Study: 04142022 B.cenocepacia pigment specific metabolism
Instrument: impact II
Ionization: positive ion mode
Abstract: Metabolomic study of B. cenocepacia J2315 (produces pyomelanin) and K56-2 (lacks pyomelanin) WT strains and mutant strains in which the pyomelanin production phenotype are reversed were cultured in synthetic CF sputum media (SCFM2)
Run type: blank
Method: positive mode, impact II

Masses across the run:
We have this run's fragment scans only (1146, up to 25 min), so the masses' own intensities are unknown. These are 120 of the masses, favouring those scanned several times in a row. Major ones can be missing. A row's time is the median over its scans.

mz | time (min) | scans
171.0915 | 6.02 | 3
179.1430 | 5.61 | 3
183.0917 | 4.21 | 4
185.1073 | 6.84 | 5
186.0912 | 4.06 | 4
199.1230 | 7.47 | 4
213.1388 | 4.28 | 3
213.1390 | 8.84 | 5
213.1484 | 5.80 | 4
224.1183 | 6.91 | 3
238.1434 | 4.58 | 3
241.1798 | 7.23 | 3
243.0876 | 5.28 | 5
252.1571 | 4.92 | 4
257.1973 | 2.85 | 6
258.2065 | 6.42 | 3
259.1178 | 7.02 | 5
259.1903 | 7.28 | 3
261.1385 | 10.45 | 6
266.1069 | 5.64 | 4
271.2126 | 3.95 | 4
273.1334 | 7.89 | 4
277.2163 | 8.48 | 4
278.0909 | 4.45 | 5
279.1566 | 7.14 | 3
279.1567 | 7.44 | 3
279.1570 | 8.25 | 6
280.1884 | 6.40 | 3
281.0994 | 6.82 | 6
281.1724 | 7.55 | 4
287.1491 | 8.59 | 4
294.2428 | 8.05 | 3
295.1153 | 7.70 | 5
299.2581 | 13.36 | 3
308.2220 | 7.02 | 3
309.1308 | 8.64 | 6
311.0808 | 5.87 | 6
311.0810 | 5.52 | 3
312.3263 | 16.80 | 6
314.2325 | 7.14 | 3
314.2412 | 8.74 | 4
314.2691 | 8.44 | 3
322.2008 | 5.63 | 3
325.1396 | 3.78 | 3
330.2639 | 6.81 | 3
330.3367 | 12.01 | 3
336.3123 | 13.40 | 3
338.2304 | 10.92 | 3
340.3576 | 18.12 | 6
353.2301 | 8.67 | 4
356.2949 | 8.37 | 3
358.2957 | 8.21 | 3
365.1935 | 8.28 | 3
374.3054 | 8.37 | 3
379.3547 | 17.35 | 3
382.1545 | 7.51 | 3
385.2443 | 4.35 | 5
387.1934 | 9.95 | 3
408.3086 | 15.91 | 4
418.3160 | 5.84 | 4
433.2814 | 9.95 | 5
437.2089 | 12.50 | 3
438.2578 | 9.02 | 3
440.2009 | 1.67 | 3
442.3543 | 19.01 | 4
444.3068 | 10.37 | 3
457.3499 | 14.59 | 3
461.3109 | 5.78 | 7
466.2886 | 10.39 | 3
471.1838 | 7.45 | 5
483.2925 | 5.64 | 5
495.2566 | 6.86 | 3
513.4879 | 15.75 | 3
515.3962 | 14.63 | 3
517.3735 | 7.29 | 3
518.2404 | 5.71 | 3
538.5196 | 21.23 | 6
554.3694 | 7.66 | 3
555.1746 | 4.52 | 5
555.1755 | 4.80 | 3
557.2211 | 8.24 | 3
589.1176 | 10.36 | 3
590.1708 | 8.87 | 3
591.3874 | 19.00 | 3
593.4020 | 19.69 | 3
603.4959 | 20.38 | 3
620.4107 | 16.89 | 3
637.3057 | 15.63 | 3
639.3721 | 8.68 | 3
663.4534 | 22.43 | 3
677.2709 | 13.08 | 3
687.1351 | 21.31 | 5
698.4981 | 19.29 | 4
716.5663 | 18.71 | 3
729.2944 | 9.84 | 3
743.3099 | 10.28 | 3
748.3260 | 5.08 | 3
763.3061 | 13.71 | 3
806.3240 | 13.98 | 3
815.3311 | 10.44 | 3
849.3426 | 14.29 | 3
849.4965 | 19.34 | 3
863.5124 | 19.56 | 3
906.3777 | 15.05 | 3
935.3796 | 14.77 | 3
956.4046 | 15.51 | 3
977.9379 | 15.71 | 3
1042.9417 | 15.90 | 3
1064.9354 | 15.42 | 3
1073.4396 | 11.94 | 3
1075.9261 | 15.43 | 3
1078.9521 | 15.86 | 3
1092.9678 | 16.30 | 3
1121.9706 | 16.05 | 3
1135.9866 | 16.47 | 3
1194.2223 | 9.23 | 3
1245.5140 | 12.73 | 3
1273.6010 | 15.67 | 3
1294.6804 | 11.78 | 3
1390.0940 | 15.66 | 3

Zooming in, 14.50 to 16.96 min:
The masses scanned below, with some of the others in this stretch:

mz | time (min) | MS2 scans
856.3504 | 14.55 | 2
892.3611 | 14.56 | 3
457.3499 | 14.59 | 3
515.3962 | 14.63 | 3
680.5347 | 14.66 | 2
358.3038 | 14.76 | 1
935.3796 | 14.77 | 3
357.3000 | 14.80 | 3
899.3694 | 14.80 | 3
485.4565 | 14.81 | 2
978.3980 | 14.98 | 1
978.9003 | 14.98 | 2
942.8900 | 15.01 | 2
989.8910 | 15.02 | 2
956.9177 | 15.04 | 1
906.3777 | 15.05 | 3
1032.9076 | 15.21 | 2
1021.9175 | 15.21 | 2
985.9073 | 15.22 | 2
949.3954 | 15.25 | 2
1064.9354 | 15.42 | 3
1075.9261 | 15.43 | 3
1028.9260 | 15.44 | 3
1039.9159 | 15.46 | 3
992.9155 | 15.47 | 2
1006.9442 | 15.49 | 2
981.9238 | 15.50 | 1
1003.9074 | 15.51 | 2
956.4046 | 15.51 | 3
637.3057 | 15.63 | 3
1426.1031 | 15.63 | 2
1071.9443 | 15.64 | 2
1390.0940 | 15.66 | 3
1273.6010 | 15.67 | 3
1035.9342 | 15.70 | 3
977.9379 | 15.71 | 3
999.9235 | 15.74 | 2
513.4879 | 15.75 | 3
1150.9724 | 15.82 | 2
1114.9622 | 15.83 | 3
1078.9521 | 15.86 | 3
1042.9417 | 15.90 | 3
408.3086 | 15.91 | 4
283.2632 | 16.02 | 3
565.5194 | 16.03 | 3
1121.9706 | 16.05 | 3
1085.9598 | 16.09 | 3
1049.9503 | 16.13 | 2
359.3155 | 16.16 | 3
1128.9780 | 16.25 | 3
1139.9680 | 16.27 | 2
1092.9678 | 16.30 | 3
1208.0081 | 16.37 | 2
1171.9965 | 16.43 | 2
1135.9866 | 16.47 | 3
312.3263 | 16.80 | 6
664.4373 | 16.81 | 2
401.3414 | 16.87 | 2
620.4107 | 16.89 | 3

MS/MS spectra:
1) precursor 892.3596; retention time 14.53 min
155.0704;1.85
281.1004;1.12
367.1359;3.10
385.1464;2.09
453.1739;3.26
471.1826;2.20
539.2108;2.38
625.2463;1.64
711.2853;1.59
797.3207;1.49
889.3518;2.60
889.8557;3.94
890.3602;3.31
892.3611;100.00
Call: By mass alone: 155.0704 C8H11O3+. No confident formula. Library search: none.

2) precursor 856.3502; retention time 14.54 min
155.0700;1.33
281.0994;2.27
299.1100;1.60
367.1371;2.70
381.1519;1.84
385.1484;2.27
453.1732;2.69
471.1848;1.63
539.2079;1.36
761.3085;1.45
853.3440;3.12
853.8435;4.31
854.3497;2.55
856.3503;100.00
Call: By mass alone: 155.0700 C8H11O3+. No confident formula. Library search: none.

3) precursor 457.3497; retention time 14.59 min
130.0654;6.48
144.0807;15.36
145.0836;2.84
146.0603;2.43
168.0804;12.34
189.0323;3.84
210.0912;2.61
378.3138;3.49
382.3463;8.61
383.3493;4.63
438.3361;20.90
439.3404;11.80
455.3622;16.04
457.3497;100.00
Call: Precursor loses C2H2O3 to 383.3493. By mass alone: 144.0807 C10H10N+, 130.0654 C9H8N+. No confident formula. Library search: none.

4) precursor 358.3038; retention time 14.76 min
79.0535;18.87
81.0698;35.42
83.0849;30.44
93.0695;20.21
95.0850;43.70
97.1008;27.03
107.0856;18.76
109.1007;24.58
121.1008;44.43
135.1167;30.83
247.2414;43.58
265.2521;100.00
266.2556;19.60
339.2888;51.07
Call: Likely the lipid MG 18:1 (C21H40O4, [M+H]+). The selected precursor is its M+1 isotope peak. (p = 0.83)

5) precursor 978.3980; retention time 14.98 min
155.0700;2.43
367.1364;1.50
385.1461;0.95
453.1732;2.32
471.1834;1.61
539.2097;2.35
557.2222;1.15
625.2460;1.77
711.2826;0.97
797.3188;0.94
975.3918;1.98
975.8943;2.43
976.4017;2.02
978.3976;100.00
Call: By mass alone: 155.0700 C8H11O3+. No confident formula. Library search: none.

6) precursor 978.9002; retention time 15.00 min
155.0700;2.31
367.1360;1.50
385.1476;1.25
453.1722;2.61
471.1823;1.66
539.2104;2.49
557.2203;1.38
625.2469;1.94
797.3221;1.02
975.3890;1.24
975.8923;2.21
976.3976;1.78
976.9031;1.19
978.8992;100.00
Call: By mass alone: 155.0700 C8H11O3+. No confident formula. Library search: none.

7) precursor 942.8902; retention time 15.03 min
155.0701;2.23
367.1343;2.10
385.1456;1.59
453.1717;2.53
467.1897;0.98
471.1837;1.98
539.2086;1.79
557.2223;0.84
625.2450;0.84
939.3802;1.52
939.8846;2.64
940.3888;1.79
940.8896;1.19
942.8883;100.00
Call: By mass alone: 155.0701 C8H11O3+. No confident formula. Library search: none.

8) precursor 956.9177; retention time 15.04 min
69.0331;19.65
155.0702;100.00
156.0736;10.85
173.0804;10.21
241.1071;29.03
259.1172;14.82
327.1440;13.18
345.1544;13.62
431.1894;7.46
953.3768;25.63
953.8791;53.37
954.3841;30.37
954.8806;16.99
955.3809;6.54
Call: By mass alone: 155.0702 C8H11O3+, 69.0331 C4H5O+. No confident formula. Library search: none.

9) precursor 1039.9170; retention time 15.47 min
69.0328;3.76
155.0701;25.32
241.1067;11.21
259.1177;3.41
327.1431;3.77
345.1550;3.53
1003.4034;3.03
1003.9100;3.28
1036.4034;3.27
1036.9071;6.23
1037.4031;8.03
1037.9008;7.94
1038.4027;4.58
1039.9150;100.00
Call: By mass alone: 155.0701 C8H11O3+. No confident formula. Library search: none.

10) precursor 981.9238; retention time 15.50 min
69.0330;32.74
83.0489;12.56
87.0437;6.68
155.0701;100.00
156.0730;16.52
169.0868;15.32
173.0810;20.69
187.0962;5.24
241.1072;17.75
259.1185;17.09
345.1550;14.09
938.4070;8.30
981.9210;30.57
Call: By mass alone: 155.0701 C8H11O3+, 87.0437 C4H7O2+, 83.0489 C5H7O+, 69.0330 C4H5O+. No confident formula. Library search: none.

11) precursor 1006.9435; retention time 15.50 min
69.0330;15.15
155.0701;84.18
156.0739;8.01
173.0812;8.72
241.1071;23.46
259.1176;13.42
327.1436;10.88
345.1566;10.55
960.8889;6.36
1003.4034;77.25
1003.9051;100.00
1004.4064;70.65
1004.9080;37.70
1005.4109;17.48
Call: By mass alone: 155.0701 C8H11O3+, 69.0330 C4H5O+. No confident formula. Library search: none.

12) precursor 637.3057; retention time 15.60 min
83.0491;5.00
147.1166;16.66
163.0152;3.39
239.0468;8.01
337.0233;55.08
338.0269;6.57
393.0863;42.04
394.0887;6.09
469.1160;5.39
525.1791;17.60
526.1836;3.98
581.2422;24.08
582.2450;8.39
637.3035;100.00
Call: Ion formula probably C33H51O8P2+. (p = 0.58).
Candidates for C33H50O8P2 [M+H]+, with the chance of each: CC(C)(C)c1ccc(OP2(=O)OCC3(CO2)COP(=O)(Oc2ccc(C(C)(C)C)cc2C(C)(C)C)OC3)c(C(C)(C)C)c1: 0.47 | something else: 0.53
Assigned peaks: m/z 83.0491 C5H7O+ | m/z 147.1166 C11H15+ | m/z 163.0152 C5H8O4P+ | m/z 239.0468 C11H12O4P+ | m/z 337.0233 C11H15O8P2+ | m/z 393.0863 C15H23O8P2+ | m/z 469.1160 C21H27O8P2+ | m/z 525.1791 C25H35O8P2+ | m/z 581.2422 C29H43O8P2+ (C4H8 lost) | m/z 637.3035 C33H51O8P2+ precursor

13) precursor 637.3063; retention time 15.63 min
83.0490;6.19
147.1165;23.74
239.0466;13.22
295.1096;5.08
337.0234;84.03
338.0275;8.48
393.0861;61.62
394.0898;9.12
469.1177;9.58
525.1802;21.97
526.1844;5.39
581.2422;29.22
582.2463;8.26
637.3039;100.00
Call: Ion formula probably C33H51O8P2+. (p = 0.58).
Candidates for C33H50O8P2 [M+H]+, with the chance of each: CC(C)(C)c1ccc(OP2(=O)OCC3(CO2)COP(=O)(Oc2ccc(C(C)(C)C)cc2C(C)(C)C)OC3)c(C(C)(C)C)c1: 0.47 | something else: 0.53
Assigned peaks: m/z 83.0490 C5H7O+ | m/z 147.1165 C11H15+ | m/z 239.0466 C11H12O4P+ | m/z 295.1096 C15H20O4P+ | m/z 337.0234 C11H15O8P2+ | m/z 393.0861 C15H23O8P2+ | m/z 469.1177 C21H27O8P2+ | m/z 525.1802 C25H35O8P2+ | m/z 581.2422 C29H43O8P2+ (C4H8 lost) | m/z 637.3039 C33H51O8P2+ precursor

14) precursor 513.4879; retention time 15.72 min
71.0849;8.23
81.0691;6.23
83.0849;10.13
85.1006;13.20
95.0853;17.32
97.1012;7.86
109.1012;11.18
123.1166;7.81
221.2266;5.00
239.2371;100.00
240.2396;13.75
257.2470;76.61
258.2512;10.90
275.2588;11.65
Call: Composition C32H65O4+; not identified further. (p = 1.00). Likely class: Fatty Acyls.
Assigned peaks: m/z 71.0849 C5H11+ | m/z 81.0691 C6H9+ | m/z 83.0849 C6H11+ | m/z 85.1006 C6H13+ | m/z 95.0853 C7H11+ | m/z 97.1012 C7H13+ | m/z 109.1012 C8H13+ | m/z 123.1166 C9H15+ | m/z 221.2266 C16H29+ | m/z 239.2371 C16H31O+ | m/z 257.2470 C16H33O2+

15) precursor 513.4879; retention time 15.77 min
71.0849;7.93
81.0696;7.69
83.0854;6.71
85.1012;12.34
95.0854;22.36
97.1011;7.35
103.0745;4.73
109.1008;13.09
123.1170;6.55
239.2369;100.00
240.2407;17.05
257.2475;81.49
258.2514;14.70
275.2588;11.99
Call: Composition C32H65O4+; not identified further. (p = 1.00). Likely class: Fatty Acyls.
Assigned peaks: m/z 71.0849 C5H11+ | m/z 81.0696 C6H9+ | m/z 83.0854 C6H11+ | m/z 85.1012 C6H13+ | m/z 95.0854 C7H11+ | m/z 97.1011 C7H13+ | m/z 103.0745 C5H11O2+ | m/z 109.1008 C8H13+ | m/z 123.1170 C9H15+ | m/z 239.2369 C16H31O+ | m/z 257.2475 C16H33O2+

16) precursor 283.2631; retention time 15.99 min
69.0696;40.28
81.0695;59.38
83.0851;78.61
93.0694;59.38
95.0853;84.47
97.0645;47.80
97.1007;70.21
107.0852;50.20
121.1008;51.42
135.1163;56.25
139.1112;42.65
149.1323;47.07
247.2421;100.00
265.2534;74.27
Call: Composition C18H35O2+; not identified further. (p = 1.00).
Assigned peaks: m/z 69.0696 C5H9+ | m/z 81.0695 C6H9+ | m/z 83.0851 C6H11+ | m/z 93.0694 C7H9+ | m/z 95.0853 C7H11+ | m/z 97.0645 C6H9O+ | m/z 97.1007 C7H13+ | m/z 107.0852 C8H11+ | m/z 121.1008 C9H13+ | m/z 135.1163 C10H15+ | m/z 139.1112 C9H15O+ | m/z 149.1323 C11H17+ | m/z 247.2421 C18H31+ (2 H2O lost)

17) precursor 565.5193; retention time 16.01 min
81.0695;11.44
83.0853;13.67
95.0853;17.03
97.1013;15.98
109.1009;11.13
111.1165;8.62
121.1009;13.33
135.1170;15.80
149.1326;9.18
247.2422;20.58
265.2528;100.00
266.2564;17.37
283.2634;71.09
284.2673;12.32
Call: Composition C36H69O4+; not identified further. (p = 1.00). Likely class: Fatty Acyls.
Assigned peaks: m/z 81.0695 C6H9+ | m/z 83.0853 C6H11+ | m/z 95.0853 C7H11+ | m/z 97.1013 C7H13+ | m/z 109.1009 C8H13+ | m/z 111.1165 C8H15+ | m/z 121.1009 C9H13+ | m/z 135.1170 C10H15+ | m/z 149.1326 C11H17+ | m/z 247.2422 C18H31+ | m/z 265.2528 C18H33O+ | m/z 283.2634 C18H35O2+

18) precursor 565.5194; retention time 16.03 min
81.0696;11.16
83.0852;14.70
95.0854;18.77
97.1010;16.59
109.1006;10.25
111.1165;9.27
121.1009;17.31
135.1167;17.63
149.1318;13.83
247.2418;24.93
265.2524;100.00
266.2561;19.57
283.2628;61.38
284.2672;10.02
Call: Composition C36H69O4+; not identified further. (p = 1.00). Likely class: Fatty Acyls.
Assigned peaks: m/z 81.0696 C6H9+ | m/z 83.0852 C6H11+ | m/z 95.0854 C7H11+ | m/z 97.1010 C7H13+ | m/z 109.1006 C8H13+ | m/z 111.1165 C8H15+ | m/z 121.1009 C9H13+ | m/z 135.1167 C10H15+ | m/z 149.1318 C11H17+ | m/z 247.2418 C18H31+ | m/z 265.2524 C18H33O+ | m/z 283.2628 C18H35O2+

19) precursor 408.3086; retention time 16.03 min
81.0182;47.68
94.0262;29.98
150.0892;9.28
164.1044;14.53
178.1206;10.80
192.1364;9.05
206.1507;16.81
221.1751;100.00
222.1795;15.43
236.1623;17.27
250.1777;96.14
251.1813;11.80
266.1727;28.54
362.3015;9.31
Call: Tentative formulas, best first: C22H43NNaO4+, score 0.08. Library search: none.

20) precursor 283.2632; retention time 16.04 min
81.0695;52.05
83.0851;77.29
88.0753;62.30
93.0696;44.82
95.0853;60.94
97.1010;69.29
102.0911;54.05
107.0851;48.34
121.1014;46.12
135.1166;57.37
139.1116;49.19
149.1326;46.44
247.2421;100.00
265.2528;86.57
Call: Composition C18H35O2+; not identified further. (p = 1.00).
Assigned peaks: m/z 81.0695 C6H9+ | m/z 83.0851 C6H11+ | m/z 93.0696 C7H9+ | m/z 95.0853 C7H11+ | m/z 97.1010 C7H13+ | m/z 107.0851 C8H11+ | m/z 121.1014 C9H13+ | m/z 135.1166 C10H15+ | m/z 139.1116 C9H15O+ | m/z 149.1326 C11H17+ | m/z 247.2421 C18H31+ (2 H2O lost) | m/z 265.2528 C18H33O+ (H2O lost)

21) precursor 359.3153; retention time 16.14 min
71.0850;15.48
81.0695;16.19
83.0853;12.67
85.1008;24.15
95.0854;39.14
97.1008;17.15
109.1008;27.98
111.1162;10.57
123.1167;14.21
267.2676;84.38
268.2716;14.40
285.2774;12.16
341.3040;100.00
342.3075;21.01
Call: [M+H]+ of C21H42O4. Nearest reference: MG 18:0; the fit is partial. Class: monoacylglycerol.
Assigned peaks: m/z 71.0850 C5H11+ | m/z 81.0695 C6H9+ | m/z 83.0853 C6H11+ | m/z 85.1008 C6H13+ | m/z 95.0854 C7H11+ | m/z 97.1008 C7H13+ | m/z 109.1008 C8H13+ | m/z 111.1162 C8H15+ | m/z 123.1167 C9H15+ | m/z 267.2676 C18H35O+ (C3H8O3 lost) | m/z 285.2774 C18H37O2+ (C3H6O2 lost) | m/z 341.3040 C21H41O3+ (H2O lost)

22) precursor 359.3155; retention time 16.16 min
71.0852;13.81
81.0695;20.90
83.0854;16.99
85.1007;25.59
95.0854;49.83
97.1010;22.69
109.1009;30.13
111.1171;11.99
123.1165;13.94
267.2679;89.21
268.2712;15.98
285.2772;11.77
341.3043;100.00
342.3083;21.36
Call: C21H42O4, [M+H]+: MG 18:0 or an isomer (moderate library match). (monoacylglycerol).
Assigned peaks: m/z 71.0852 C5H11+ | m/z 81.0695 C6H9+ | m/z 83.0854 C6H11+ | m/z 85.1007 C6H13+ | m/z 95.0854 C7H11+ | m/z 97.1010 C7H13+ | m/z 109.1009 C8H13+ | m/z 111.1171 C8H15+ | m/z 123.1165 C9H15+ | m/z 267.2679 C18H35O+ (C3H8O3 lost) | m/z 341.3043 C21H41O3+ (H2O lost)

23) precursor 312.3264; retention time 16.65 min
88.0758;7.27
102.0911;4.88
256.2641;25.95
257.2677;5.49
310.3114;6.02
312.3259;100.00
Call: Composition C20H42NO+; not identified further.

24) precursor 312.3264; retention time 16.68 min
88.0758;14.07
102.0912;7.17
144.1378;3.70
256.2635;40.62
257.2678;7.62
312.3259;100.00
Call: C20H42NO+; most likely C20H41NO as [M+H]+. No structure assigned. (p = 0.99).
Candidates for C20H41NO [M+H]+, with the chance of each: Palmitamide, N-isobutyl-, CCCCCCCCCCCCCCCC(=O)NCC(C)C: 0.09 | N-butylhexadecanamide, CCCCCCCCCCCCCCCC(=O)NCCCC: 0.08 | something else: 0.83
Assigned peaks: m/z 88.0758 C4H10NO+ | m/z 102.0912 C5H12NO+ | m/z 144.1378 C8H18NO+ | m/z 256.2635 C16H34NO+ (C4H8 lost) | m/z 312.3259 C20H42NO+ precursor

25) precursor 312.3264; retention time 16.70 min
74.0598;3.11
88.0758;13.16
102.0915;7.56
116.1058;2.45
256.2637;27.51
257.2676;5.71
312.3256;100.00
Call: C20H42NO+; most likely C20H41NO as [M+H]+. No structure assigned. (p = 0.98).
Candidates for C20H41NO [M+H]+, with the chance of each: Palmitamide, N-isobutyl-, CCCCCCCCCCCCCCCC(=O)NCC(C)C: 0.09 | N-butylhexadecanamide, CCCCCCCCCCCCCCCC(=O)NCCCC: 0.08 | something else: 0.83
Assigned peaks: m/z 74.0598 C3H8NO+ | m/z 88.0758 C4H10NO+ | m/z 102.0915 C5H12NO+ | m/z 116.1058 C6H14NO+ | m/z 256.2637 C16H34NO+ (C4H8 lost) | m/z 312.3256 C20H42NO+ precursor

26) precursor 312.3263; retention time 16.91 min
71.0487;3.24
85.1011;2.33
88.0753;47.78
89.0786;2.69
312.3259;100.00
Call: C20H42NO+; most likely C20H41NO as [M+H]+. No structure assigned. (p = 0.99).
Candidates for C20H41NO [M+H]+, with the chance of each: N-hexadecylbutanamide, CCCCCCCCCCCCCCCCNC(=O)CCC: 0.07 | N-hexadecyl-2-methylpropanamide, CCCCCCCCCCCCCCCCNC(=O)C(C)C: 0.04 | something else: 0.89
Assigned peaks: m/z 71.0487 C4H7O+ | m/z 85.1011 C6H13+ | m/z 88.0753 C4H10NO+ | m/z 312.3259 C20H42NO+ precursor

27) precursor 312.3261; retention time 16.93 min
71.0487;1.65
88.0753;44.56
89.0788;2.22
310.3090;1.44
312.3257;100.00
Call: Composition C20H42NO+; not identified further. (p = 1.00).
Assigned peaks: m/z 88.0753 C4H10NO+ | m/z 312.3257 C20H42NO+ precursor

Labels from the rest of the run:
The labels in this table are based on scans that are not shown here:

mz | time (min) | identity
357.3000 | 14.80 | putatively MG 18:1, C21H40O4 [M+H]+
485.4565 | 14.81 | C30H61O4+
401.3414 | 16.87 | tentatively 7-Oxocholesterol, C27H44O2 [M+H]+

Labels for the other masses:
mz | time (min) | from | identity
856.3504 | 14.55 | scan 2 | unassigned
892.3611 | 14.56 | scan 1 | unassigned
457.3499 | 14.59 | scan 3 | unassigned
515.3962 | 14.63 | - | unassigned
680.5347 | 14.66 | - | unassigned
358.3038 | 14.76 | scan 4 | perhaps an isotope peak of C21H41O4+
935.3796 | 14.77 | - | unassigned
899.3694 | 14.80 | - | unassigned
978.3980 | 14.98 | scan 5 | unassigned
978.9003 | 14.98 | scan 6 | unassigned
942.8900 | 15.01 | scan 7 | unassigned
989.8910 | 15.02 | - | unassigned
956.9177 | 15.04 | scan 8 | unassigned
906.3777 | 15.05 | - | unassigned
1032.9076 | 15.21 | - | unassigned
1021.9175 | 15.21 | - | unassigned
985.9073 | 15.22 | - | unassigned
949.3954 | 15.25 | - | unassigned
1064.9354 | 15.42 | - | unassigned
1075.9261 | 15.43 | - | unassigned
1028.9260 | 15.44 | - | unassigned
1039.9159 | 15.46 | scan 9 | unassigned
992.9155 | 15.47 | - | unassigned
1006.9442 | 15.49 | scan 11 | unassigned
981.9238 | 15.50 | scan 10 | unassigned
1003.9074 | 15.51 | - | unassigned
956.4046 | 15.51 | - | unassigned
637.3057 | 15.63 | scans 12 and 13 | tentatively C33H51O8P2+
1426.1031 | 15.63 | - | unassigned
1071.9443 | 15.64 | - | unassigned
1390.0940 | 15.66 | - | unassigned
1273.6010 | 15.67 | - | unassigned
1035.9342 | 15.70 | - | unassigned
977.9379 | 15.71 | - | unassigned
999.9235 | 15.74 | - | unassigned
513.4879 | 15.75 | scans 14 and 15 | C32H65O4+
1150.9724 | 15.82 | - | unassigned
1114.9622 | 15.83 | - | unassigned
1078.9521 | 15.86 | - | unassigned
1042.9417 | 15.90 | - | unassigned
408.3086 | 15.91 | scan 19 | unassigned
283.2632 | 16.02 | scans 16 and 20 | C18H35O2+
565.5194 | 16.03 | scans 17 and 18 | C36H69O4+
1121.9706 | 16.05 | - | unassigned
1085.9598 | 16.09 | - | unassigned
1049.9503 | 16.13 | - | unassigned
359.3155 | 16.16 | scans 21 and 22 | tentatively MG 18:0 or an isomer, C21H42O4 [M+H]+
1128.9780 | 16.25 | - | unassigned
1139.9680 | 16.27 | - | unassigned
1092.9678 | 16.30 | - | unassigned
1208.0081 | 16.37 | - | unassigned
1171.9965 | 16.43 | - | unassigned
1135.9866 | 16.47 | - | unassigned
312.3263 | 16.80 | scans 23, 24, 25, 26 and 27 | probably C20H41NO [M+H]+
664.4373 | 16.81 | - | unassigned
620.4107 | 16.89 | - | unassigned